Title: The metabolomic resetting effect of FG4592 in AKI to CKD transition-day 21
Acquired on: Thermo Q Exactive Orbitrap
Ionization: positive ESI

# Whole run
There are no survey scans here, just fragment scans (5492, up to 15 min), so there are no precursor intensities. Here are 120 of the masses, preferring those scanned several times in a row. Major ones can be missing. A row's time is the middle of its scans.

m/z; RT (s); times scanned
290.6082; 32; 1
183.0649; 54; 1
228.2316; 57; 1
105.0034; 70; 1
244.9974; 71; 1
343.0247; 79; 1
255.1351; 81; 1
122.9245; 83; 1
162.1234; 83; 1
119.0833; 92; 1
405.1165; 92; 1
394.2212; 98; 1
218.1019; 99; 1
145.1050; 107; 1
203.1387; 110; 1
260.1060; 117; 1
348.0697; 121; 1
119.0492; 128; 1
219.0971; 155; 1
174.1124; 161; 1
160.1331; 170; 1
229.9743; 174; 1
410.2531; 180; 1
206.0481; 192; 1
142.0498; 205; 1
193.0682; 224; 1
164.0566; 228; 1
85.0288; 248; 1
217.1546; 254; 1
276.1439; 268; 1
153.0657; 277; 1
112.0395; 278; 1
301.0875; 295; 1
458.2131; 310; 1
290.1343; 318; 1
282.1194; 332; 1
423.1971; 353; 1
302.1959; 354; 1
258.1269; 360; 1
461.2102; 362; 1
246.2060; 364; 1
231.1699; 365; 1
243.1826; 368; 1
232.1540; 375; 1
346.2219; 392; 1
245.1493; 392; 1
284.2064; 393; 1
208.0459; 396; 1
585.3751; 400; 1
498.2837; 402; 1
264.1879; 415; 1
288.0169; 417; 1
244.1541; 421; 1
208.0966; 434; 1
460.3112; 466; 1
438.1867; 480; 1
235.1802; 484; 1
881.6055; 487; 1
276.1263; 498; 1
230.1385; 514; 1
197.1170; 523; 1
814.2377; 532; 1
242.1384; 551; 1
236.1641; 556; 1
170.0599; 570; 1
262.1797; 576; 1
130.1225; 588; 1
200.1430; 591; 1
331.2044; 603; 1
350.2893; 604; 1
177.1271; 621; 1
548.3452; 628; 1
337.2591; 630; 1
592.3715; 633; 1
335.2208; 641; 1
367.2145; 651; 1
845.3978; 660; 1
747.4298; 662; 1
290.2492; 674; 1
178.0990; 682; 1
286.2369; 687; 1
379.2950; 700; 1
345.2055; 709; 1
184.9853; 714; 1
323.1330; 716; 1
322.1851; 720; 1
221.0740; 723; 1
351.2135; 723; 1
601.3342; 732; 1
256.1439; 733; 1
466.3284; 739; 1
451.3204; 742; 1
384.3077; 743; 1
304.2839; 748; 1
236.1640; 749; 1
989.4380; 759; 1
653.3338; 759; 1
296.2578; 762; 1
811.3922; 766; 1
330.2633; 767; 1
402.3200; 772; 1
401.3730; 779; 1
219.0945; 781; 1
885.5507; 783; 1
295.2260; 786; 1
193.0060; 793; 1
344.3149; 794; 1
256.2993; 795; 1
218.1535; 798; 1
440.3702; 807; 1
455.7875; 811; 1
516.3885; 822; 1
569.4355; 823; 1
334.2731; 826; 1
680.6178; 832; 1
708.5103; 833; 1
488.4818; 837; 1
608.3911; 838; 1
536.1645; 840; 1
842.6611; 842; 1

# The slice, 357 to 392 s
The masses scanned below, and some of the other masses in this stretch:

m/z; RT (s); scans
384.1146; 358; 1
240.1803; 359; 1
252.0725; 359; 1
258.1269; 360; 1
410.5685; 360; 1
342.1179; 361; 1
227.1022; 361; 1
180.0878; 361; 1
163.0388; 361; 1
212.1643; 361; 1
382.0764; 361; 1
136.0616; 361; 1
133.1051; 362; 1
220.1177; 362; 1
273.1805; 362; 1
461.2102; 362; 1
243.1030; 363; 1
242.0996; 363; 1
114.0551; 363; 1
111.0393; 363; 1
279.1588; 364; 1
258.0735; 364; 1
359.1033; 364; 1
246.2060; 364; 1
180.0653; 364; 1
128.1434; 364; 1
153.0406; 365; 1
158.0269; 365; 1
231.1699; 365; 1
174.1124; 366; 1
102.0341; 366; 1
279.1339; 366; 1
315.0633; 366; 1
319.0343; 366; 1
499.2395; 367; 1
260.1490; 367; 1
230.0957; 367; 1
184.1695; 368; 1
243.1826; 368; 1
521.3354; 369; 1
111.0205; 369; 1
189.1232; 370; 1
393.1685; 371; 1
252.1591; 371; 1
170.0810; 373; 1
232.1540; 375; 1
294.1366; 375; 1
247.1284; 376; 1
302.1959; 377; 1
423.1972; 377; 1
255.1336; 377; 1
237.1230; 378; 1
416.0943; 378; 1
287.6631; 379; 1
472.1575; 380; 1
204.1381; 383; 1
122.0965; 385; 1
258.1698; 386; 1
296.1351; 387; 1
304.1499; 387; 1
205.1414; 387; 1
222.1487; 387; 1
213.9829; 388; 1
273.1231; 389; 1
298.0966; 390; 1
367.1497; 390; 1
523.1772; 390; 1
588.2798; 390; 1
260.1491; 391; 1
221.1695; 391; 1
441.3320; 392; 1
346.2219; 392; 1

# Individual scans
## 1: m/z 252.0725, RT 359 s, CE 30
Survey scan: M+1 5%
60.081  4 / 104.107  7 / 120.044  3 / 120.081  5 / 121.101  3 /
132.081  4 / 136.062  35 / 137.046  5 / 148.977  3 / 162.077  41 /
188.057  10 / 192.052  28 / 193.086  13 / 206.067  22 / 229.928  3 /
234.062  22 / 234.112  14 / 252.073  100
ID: Ion formula C9H10N5O4+; adduct and structure open. Likely class: Carboxylic acids and derivatives.
Peak assignments:
  252.073 = precursor
  234.062 = C9H8N5O3+ loss of H2O
  206.067 = C8H8N5O2+ loss of CH2O2
  192.052 = C7H6N5O2+ loss of C2H4O2
  188.057 = C8H6N5O+ loss of CH2O2 + H2O
  162.077 = C7H8N5+ loss of C2H2O4
  137.046 = C5H5N4O+
  136.062 = C5H6N5+
  120.044 = C7H6NO+

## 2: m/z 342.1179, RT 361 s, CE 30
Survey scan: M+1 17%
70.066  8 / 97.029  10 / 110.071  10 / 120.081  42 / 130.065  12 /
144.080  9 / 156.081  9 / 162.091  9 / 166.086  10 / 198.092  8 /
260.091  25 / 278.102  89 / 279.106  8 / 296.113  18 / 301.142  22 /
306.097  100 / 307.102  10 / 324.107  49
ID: Likely formula C15H19NO8 ([M+H]+, ion C15H20NO8+). Likely class: Carboxylic acids and derivatives.
Ranked candidates for C15H19NO8 [M+H]+:
  O=C(O)C(Cc1ccccc1)NC(=O)C1OC(O)C(O)C(O)C1O (in silico) (15%)
  O=C(O)C(Cc1ccccc1)NCC(=O)C(O)C(O)C(O)C(=O)O (5%)
  not listed (80%)
Peak assignments:
  306.097 = C15H16NO6+ loss of 2 H2O
  296.113 = C14H18NO6+ loss of CH2O2
  278.102 = C14H16NO5+ loss of CH2O2 + H2O
  260.091 = C14H14NO4+
  198.092 = C13H12NO+
  166.086 = C9H12NO2+
  162.091 = C10H12NO+
  156.081 = C11H10N+
  144.080 = C10H10N+
  130.065 = C9H8N+
  120.081 = C8H10N+
  97.029 = C5H5O2+
  70.066 = C4H8N+

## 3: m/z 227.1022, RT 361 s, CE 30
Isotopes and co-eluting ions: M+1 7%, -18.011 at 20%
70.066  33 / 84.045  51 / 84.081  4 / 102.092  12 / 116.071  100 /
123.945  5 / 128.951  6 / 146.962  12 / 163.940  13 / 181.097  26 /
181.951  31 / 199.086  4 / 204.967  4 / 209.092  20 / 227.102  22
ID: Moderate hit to PyroGlu-Pro, O=C1CCC(C(=O)N2CCCC2C(=O)O)N1; C10H14N2O4 as [M+H]+. The formula is firmer than the structure.
Peak assignments:
  227.102 = precursor
  209.092 = C10H13N2O3+ loss of H2O
  181.097 = C9H13N2O2+ loss of CH2O2
  116.071 = C5H10NO2+
  84.081 = C5H10N+
  84.045 = C4H6NO+
  70.066 = C4H8N+

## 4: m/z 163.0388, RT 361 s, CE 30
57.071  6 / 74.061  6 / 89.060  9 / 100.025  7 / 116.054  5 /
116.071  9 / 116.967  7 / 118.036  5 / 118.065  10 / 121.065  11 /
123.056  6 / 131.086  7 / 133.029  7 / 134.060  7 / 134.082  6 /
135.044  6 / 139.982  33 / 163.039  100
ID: Small ions: 116.071 C5H10NO2+, 89.060 C4H9O2+. Possible markers: 89.060 (polyethylene glycol unit). No confident formula. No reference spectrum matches. The spectrum may be mixed.

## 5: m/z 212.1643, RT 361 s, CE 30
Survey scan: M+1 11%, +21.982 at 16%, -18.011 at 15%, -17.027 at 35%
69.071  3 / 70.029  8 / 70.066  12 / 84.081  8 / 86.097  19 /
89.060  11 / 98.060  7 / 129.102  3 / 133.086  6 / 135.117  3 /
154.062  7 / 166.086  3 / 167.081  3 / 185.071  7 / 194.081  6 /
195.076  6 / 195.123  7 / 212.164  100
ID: Ion formula C12H22NO2+; adduct and structure open.
Peak assignments:
  212.164 = precursor
  135.117 = C10H15+ loss of C2H7NO2
  98.060 = C5H8NO+
  86.097 = C5H12N+
  84.081 = C5H10N+
  70.066 = C4H8N+
  70.029 = C3H4NO+
  69.071 = C5H9+

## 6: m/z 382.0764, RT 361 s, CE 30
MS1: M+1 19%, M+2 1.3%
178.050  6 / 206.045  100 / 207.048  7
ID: Likely formula C16H15NO10 ([M+H]+, ion C16H16NO10+). Likely class: Organooxygen compounds.
Peak assignments:
  206.045 = C10H8NO4+
  178.050 = C9H8NO3+

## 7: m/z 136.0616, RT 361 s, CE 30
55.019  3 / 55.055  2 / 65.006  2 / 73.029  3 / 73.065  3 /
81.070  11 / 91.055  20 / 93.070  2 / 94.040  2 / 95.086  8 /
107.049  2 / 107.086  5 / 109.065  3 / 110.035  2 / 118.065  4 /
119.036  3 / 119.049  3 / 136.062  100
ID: Tentative composition C5H6N5+. The spectrum may be mixed.

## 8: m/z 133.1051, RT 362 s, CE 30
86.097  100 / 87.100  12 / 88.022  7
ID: Tentatively Isoleucine, CCC(C)C(N)C(=O)O or a related isomer (C6H13NO2, [M+H]+). Likely class: Carboxylic acids and derivatives. What was isolated is the M+1 isotope of that ion. The spectrum may be mixed.

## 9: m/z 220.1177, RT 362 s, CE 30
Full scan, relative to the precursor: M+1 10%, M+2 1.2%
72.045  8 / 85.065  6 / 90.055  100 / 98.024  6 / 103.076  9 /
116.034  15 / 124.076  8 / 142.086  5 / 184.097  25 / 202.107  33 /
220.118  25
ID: [M+H]+ of pantothenic acid (C9H17NO5); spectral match. CC(C)(CO)C(O)C(=O)NCCC(=O)O A positional isomer or stereoisomer could give the same spectrum.
Peak assignments:
  220.118 = precursor
  202.107 = C9H16NO4+ loss of H2O
  184.097 = C9H14NO3+ loss of 2 H2O
  142.086 = C7H12NO2+ loss of C2H6O3
  124.076 = C7H10NO+
  116.034 = C4H6NO3+ (piece *C(=O)NCCC(=O)O)
  103.076 = C5H11O2+ (piece *C(O)C(C)(C)CO)
  98.024 = C4H4NO2+
  90.055 = C3H8NO2+
  85.065 = C5H9O+
  72.045 = C3H6NO+

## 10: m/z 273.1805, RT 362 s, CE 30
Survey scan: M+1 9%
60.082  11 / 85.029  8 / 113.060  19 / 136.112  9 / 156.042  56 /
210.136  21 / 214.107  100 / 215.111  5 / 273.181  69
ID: Tentative composition C13H25N2O4+.
Peak assignments:
  273.181 = precursor
  214.107 = C10H16NO4+ loss of C3H9N
  210.136 = C11H18N2O2+•
  156.042 = C7H8O4+•
  136.112 = C9H14N+
  113.060 = C6H9O2+
  85.029 = C4H5O2+
  60.082 = C3H10N+

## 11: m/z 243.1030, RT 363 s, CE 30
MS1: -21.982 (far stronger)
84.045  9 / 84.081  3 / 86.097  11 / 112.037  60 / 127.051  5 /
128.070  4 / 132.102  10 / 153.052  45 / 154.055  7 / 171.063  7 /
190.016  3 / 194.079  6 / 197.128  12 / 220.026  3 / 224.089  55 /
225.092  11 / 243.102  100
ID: [M+Na]+ of C9H17NO5, probably pantothenic acid, CC(C)(CO)C(O)C(=O)NCCC(=O)O. What was isolated is the M+1 isotope of that ion.

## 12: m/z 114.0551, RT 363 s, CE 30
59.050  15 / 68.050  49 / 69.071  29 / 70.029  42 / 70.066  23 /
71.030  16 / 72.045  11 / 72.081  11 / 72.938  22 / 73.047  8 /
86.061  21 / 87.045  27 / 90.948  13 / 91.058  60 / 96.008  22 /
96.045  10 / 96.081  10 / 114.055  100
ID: Likely formula C5H7NO2 ([M+H]+, ion C5H8NO2+). The spectrum may be mixed.
Peak assignments:
  114.055 = precursor
  96.045 = C5H6NO+ loss of H2O
  87.045 = C4H7O2+ loss of HCN
  86.061 = C4H8NO+ loss of CO
  72.045 = C3H6NO+ loss of C2H2O
  70.066 = C4H8N+ loss of CO2
  70.029 = C3H4NO+ loss of C2H4O
  68.050 = C4H6N+ loss of CH2O2
  59.050 = C3H7O+ loss of C2HNO

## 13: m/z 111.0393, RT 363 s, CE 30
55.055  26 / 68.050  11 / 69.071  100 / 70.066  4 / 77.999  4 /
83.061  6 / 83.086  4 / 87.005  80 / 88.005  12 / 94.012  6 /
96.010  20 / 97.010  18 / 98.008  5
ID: No confident formula. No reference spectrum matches. The spectrum may be mixed.

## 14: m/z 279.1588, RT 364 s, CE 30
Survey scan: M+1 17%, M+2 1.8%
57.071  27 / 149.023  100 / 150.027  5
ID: Tentatively Dibutyl phthalate, CCCCOC(=O)c1ccccc1C(=O)OCCCC or a related isomer (C16H22O4, [M+H]+). Likely class: Benzene and substituted derivatives.
Peak assignments:
  149.023 = C8H5O3+
  57.071 = C4H9+

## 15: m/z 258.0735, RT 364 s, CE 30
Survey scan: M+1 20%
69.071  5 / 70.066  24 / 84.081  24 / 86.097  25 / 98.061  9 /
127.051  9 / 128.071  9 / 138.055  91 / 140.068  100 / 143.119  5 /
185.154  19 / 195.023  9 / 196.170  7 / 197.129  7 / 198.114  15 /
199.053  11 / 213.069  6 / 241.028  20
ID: Elutes with scan 9, and the two masses fit one molecule, C9H17NO5, as [M+H]+ there and [M+K]+ here. The ion is then C9H17KNO5+.

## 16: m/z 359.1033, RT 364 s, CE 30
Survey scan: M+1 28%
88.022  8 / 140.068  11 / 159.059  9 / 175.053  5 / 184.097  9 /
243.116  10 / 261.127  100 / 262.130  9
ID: [M+H]+ of C11H23N2O7PS, probably Phosphopantetheine, CC(C)(COP(=O)(O)O)C(O)C(=O)NCCC(=O)NCCS.
Ranked candidates for C11H23N2O7PS [M+H]+:
  Phosphopantetheine, CC(C)(COP(=O)(O)O)C(O)C(=O)NCCC(=O)NCCS (77%)
  not listed (23%)
Peak assignments:
  261.127 = C11H21N2O3S+ (piece *CC(C)(C)C(O)C(=O)NCCC(=O)NCCS)
  184.097 = C9H14NO3+
  175.053 = C6H11N2O2S+ (piece *C(=O)NCCC(=O)NCCS)
  159.059 = C6H11N2OS+
  88.022 = C3H6NS+

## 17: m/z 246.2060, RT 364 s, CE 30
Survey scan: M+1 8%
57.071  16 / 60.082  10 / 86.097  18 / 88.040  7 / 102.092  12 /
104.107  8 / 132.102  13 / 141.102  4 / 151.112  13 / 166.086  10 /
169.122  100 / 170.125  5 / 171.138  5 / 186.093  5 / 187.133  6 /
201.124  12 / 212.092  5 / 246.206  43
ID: Tentative composition C13H28NO3+.
Peak assignments:
  246.206 = precursor
  187.133 = C10H19O3+ loss of C3H9N
  171.138 = C10H19O2+ loss of C3H9NO
  169.122 = C10H17O2+
  151.112 = C10H15O+
  132.102 = C6H14NO2+
  104.107 = C5H14NO+
  102.092 = C5H12NO+
  88.040 = C3H6NO2+
  86.097 = C5H12N+
  60.082 = C3H10N+
  57.071 = C4H9+

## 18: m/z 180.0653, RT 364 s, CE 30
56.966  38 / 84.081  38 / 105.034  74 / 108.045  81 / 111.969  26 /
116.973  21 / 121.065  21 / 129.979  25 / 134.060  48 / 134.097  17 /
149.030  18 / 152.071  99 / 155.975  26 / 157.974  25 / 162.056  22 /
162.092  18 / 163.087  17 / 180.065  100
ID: Likely formula C9H9NO3 ([M+H]+, ion C9H10NO3+). The spectrum may be mixed.
Ranked candidates for C9H9NO3 [M+H]+:
  Hippuric acid, O=C(O)CNC(=O)c1ccccc1 (10%)
  CC1C(=O)OCc2ccc(C=O)n21 (10%)
  N-(3,4-dihydroxyphenyl)prop-2-enamide, C=CC(=O)Nc1ccc(O)c(O)c1 (4%)
  not listed (76%)
Peak assignments:
  180.065 = precursor
  162.056 = C9H8NO2+ loss of H2O
  152.071 = C8H10NO2+ loss of CO
  134.060 = C8H8NO+ loss of CH2O2
  121.065 = C8H9O+ loss of CHNO2
  108.045 = C6H6NO+ loss of C3H4O2
  105.034 = C7H5O+ loss of C2H5NO2

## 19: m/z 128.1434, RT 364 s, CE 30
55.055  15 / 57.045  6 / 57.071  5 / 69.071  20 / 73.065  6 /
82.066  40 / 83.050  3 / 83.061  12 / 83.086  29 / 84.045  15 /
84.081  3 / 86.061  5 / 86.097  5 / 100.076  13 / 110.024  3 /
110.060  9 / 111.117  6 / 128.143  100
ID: Likely formula C8H17N ([M+H]+, ion C8H18N+). The spectrum may be mixed.

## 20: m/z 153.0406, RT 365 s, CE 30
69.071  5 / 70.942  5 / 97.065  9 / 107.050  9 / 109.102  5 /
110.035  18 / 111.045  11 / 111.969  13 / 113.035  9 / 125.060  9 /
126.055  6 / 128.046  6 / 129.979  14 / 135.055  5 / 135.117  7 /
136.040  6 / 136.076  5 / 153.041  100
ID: Tentative composition C5H5N4O2+. A better scan would help confirm this. The spectrum may be mixed.

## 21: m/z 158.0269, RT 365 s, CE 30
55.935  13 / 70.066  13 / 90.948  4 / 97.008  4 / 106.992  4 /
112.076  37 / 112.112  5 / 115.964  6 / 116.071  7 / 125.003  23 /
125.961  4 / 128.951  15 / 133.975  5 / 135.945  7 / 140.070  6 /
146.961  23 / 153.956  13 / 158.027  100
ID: Tentative composition C6H8NO2S+. A better scan would help confirm this. The spectrum may be mixed.

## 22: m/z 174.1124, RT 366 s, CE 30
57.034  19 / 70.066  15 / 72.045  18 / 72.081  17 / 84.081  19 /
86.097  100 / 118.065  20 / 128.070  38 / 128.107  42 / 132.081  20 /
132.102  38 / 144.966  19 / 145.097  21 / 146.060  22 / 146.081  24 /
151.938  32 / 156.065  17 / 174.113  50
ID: Losses from the precursor: C2H2O to 132.102, CH2O2 to 128.107, C2H6O to 128.070. Tentative formulas, best first: C8H16NO3+ 0.92. Top candidate: [M+H]+ of C8H15NO3. Under C8H16NO3+: peaks explained: 146.081 C6H12NO3+, 132.102 C6H14NO2+, 128.107 C7H14NO+, 128.070 C6H10NO2+, 86.097 C5H12N+, 84.081 C5H10N+, 72.081 C4H10N+, 72.045 C3H6NO+, 70.066 C4H8N+, 57.034 C3H5O+. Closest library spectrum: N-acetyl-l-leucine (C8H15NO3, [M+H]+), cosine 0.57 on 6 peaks; too weak to name it. The spectrum may be mixed.

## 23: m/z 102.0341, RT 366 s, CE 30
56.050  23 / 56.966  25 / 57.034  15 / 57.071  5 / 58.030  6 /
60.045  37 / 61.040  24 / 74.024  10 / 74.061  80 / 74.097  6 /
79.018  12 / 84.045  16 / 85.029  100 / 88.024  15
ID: No confident formula. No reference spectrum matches. The spectrum may be mixed.

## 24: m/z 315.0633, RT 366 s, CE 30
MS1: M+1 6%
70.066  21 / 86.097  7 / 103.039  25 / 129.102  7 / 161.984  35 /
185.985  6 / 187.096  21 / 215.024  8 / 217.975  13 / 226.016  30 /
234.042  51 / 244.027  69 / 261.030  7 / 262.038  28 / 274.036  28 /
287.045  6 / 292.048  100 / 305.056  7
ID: Probably not a sample metabolite as such: iron adduct ion, FeC11H19N2O5+.

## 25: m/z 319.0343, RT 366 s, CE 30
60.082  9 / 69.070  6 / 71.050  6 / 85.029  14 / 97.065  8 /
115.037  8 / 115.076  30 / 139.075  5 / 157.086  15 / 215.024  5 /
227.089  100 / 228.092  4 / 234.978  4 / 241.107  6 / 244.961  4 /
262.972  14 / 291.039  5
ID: Losses from the precursor: C4H8 to 262.972. Small ions: 115.076 C6H11O2+, 97.065 C6H9O+, 85.029 C4H5O2+, 71.050 C4H7O+, 69.070 C5H9+. No confident formula. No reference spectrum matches.

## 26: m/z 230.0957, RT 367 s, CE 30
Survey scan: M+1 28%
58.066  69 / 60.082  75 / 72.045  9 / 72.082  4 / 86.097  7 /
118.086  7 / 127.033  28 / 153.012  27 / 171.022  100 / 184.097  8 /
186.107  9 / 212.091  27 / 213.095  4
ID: Losses from the precursor: C3H9N to 171.022. Small ions: 118.086 C5H12NO2+, 86.097 C5H12N+, 72.045 C3H6NO+. No confident formula. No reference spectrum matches.

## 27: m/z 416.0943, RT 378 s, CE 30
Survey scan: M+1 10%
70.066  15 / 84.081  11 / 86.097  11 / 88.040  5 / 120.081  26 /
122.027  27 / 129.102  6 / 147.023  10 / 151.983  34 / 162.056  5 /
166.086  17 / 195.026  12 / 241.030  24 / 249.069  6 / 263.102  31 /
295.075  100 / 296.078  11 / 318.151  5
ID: Tentative composition C16H22N3O6S2+.
Ranked candidates for C16H21N3O6S2 [M+H]+:
  NC(CSSCC(NC(=O)C(Cc1ccccc1)NC=O)C(=O)O)C(=O)O (in silico) (13%)
  not listed (87%)
Peak assignments:
  295.075 = C13H15N2O4S+
  263.102 = C13H15N2O4+
  249.069 = C12H13N2O2S+
  166.086 = C9H12NO2+
  162.056 = C9H8NO2+
  151.983 = C3H6NO2S2+
  129.102 = C6H13N2O+
  122.027 = C3H8NO2S+
  120.081 = C8H10N+
  88.040 = C3H6NO2+
  86.097 = C5H12N+
  84.081 = C5H10N+
  70.066 = C4H8N+

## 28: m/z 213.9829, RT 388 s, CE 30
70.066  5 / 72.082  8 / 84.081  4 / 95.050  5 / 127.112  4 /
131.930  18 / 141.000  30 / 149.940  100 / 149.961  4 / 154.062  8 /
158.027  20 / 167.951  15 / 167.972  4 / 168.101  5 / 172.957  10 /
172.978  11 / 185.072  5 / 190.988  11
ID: Probably not a sample metabolite as such: iron adduct ion, FeC6H9N3Cl+. The spectrum may be mixed.

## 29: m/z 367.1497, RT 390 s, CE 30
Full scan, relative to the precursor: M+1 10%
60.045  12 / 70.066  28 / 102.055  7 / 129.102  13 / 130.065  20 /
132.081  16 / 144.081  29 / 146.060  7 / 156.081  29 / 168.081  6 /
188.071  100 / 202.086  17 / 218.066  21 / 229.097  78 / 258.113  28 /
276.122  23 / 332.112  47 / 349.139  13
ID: Likely 1-beta-D-Glucopyranosyl-L-tryptophan, NC(Cc1cn(C2OC(CO)C(O)C(O)C2O)c2ccccc12)C(=O)O or a close isomer (C17H22N2O7, [M+H]+).
Peak assignments:
  258.113 = C15H16NO3+
  229.097 = C13H13N2O2+
  218.066 = C8H12NO6+
  202.086 = C12H12NO2+
  188.071 = C11H10NO2+
  168.081 = C12H10N+
  156.081 = C11H10N+
  146.060 = C9H8NO+
  144.081 = C10H10N+
  132.081 = C9H10N+
  130.065 = C9H8N+
  129.102 = C6H13N2O+
  102.055 = C4H8NO2+
  70.066 = C4H8N+
  60.045 = C2H6NO+

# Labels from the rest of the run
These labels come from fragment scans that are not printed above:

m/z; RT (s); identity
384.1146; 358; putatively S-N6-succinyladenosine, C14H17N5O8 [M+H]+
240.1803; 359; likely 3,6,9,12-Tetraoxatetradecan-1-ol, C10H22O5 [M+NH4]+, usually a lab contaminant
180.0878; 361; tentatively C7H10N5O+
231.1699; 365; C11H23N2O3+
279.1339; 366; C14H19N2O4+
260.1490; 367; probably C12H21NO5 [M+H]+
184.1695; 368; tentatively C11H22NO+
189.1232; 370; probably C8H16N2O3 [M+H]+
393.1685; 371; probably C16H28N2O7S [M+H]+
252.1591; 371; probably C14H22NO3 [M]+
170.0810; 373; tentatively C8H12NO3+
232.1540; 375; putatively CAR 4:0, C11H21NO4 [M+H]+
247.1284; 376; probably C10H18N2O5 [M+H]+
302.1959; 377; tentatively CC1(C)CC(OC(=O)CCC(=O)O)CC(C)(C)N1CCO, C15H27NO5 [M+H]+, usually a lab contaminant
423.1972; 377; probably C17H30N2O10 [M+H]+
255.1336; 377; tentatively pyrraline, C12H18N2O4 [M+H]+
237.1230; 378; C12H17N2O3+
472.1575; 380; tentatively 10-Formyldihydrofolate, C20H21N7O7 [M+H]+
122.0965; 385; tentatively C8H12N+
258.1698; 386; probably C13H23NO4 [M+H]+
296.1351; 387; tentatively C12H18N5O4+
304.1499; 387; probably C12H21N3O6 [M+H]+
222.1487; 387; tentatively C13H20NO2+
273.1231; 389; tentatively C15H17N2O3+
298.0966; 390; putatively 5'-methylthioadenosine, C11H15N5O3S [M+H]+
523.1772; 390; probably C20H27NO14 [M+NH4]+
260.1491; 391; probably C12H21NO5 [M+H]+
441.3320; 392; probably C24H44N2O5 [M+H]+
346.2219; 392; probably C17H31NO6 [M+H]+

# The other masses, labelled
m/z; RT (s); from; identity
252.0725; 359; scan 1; C9H10N5O4+
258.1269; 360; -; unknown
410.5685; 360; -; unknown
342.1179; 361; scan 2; probably C15H19NO8 [M+H]+
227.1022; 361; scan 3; tentatively PyroGlu-Pro or an isomer, C10H14N2O4 [M+H]+
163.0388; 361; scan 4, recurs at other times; unknown (perhaps background, or a peak's tail)
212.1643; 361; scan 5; C12H22NO2+
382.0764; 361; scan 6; probably C16H15NO10 [M+H]+
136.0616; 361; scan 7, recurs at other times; tentatively C5H6N5+ (the spectrum may be mixed) (perhaps background, or a peak's tail)
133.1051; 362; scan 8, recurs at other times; perhaps an isotope peak of C6H14NO2+ (perhaps background, or a peak's tail)
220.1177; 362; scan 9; putatively pantothenic acid, C9H17NO5 [M+H]+
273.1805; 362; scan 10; tentatively C13H25N2O4+
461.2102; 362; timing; probably [2M+Na]+ of the molecule that gives 220.1177 (putatively pantothenic acid)
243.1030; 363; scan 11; perhaps an isotope peak of C9H17NNaO5+
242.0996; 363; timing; probably [M+Na]+ of the molecule that gives 220.1177 (putatively pantothenic acid)
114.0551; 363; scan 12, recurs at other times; probably C5H7NO2 [M+H]+ (the spectrum may be mixed) (perhaps background, or a peak's tail)
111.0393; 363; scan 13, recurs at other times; unknown (perhaps background, or a peak's tail)
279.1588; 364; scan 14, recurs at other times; tentatively Dibutyl phthalate or an isomer, C16H22O4 [M+H]+, usually a lab contaminant (perhaps background, or a peak's tail)
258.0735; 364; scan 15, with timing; probably [M+K]+ of the molecule that gives 220.1177 (putatively pantothenic acid)
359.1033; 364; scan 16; likely Phosphopantetheine, C11H23N2O7PS [M+H]+
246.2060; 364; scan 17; tentatively C13H28NO3+
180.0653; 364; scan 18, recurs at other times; probably C9H9NO3 [M+H]+ (the spectrum may be mixed) (perhaps background, or a peak's tail)
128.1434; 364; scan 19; probably C8H17N [M+H]+ (the spectrum may be mixed)
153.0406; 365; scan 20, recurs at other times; tentatively C5H5N4O2+ (the spectrum may be mixed) (perhaps background, or a peak's tail)
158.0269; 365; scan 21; tentatively C6H8NO2S+ (the spectrum may be mixed)
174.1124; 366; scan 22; unknown
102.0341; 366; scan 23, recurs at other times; unknown (perhaps background, or a peak's tail)
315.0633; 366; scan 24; probably an iron adduct ion
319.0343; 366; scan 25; unknown
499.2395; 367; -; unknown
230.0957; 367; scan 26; unknown
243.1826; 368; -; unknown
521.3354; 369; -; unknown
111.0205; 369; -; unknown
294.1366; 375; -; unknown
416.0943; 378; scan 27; tentatively C16H22N3O6S2+
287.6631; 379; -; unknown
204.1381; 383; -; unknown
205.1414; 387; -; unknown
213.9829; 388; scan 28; probably an iron adduct ion
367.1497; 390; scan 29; likely 1-beta-D-Glucopyranosyl-L-tryptophan or an isomer, C17H22N2O7 [M+H]+
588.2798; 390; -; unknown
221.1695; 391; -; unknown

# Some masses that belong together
- At 362 s, 4 masses probably come from one molecule, putatively pantothenic acid (C9H17NO5): 220.1177 [M+H]+, 242.0996 [M+Na]+, 258.0735 [M+K]+ and 461.2102 [2M+Na]+.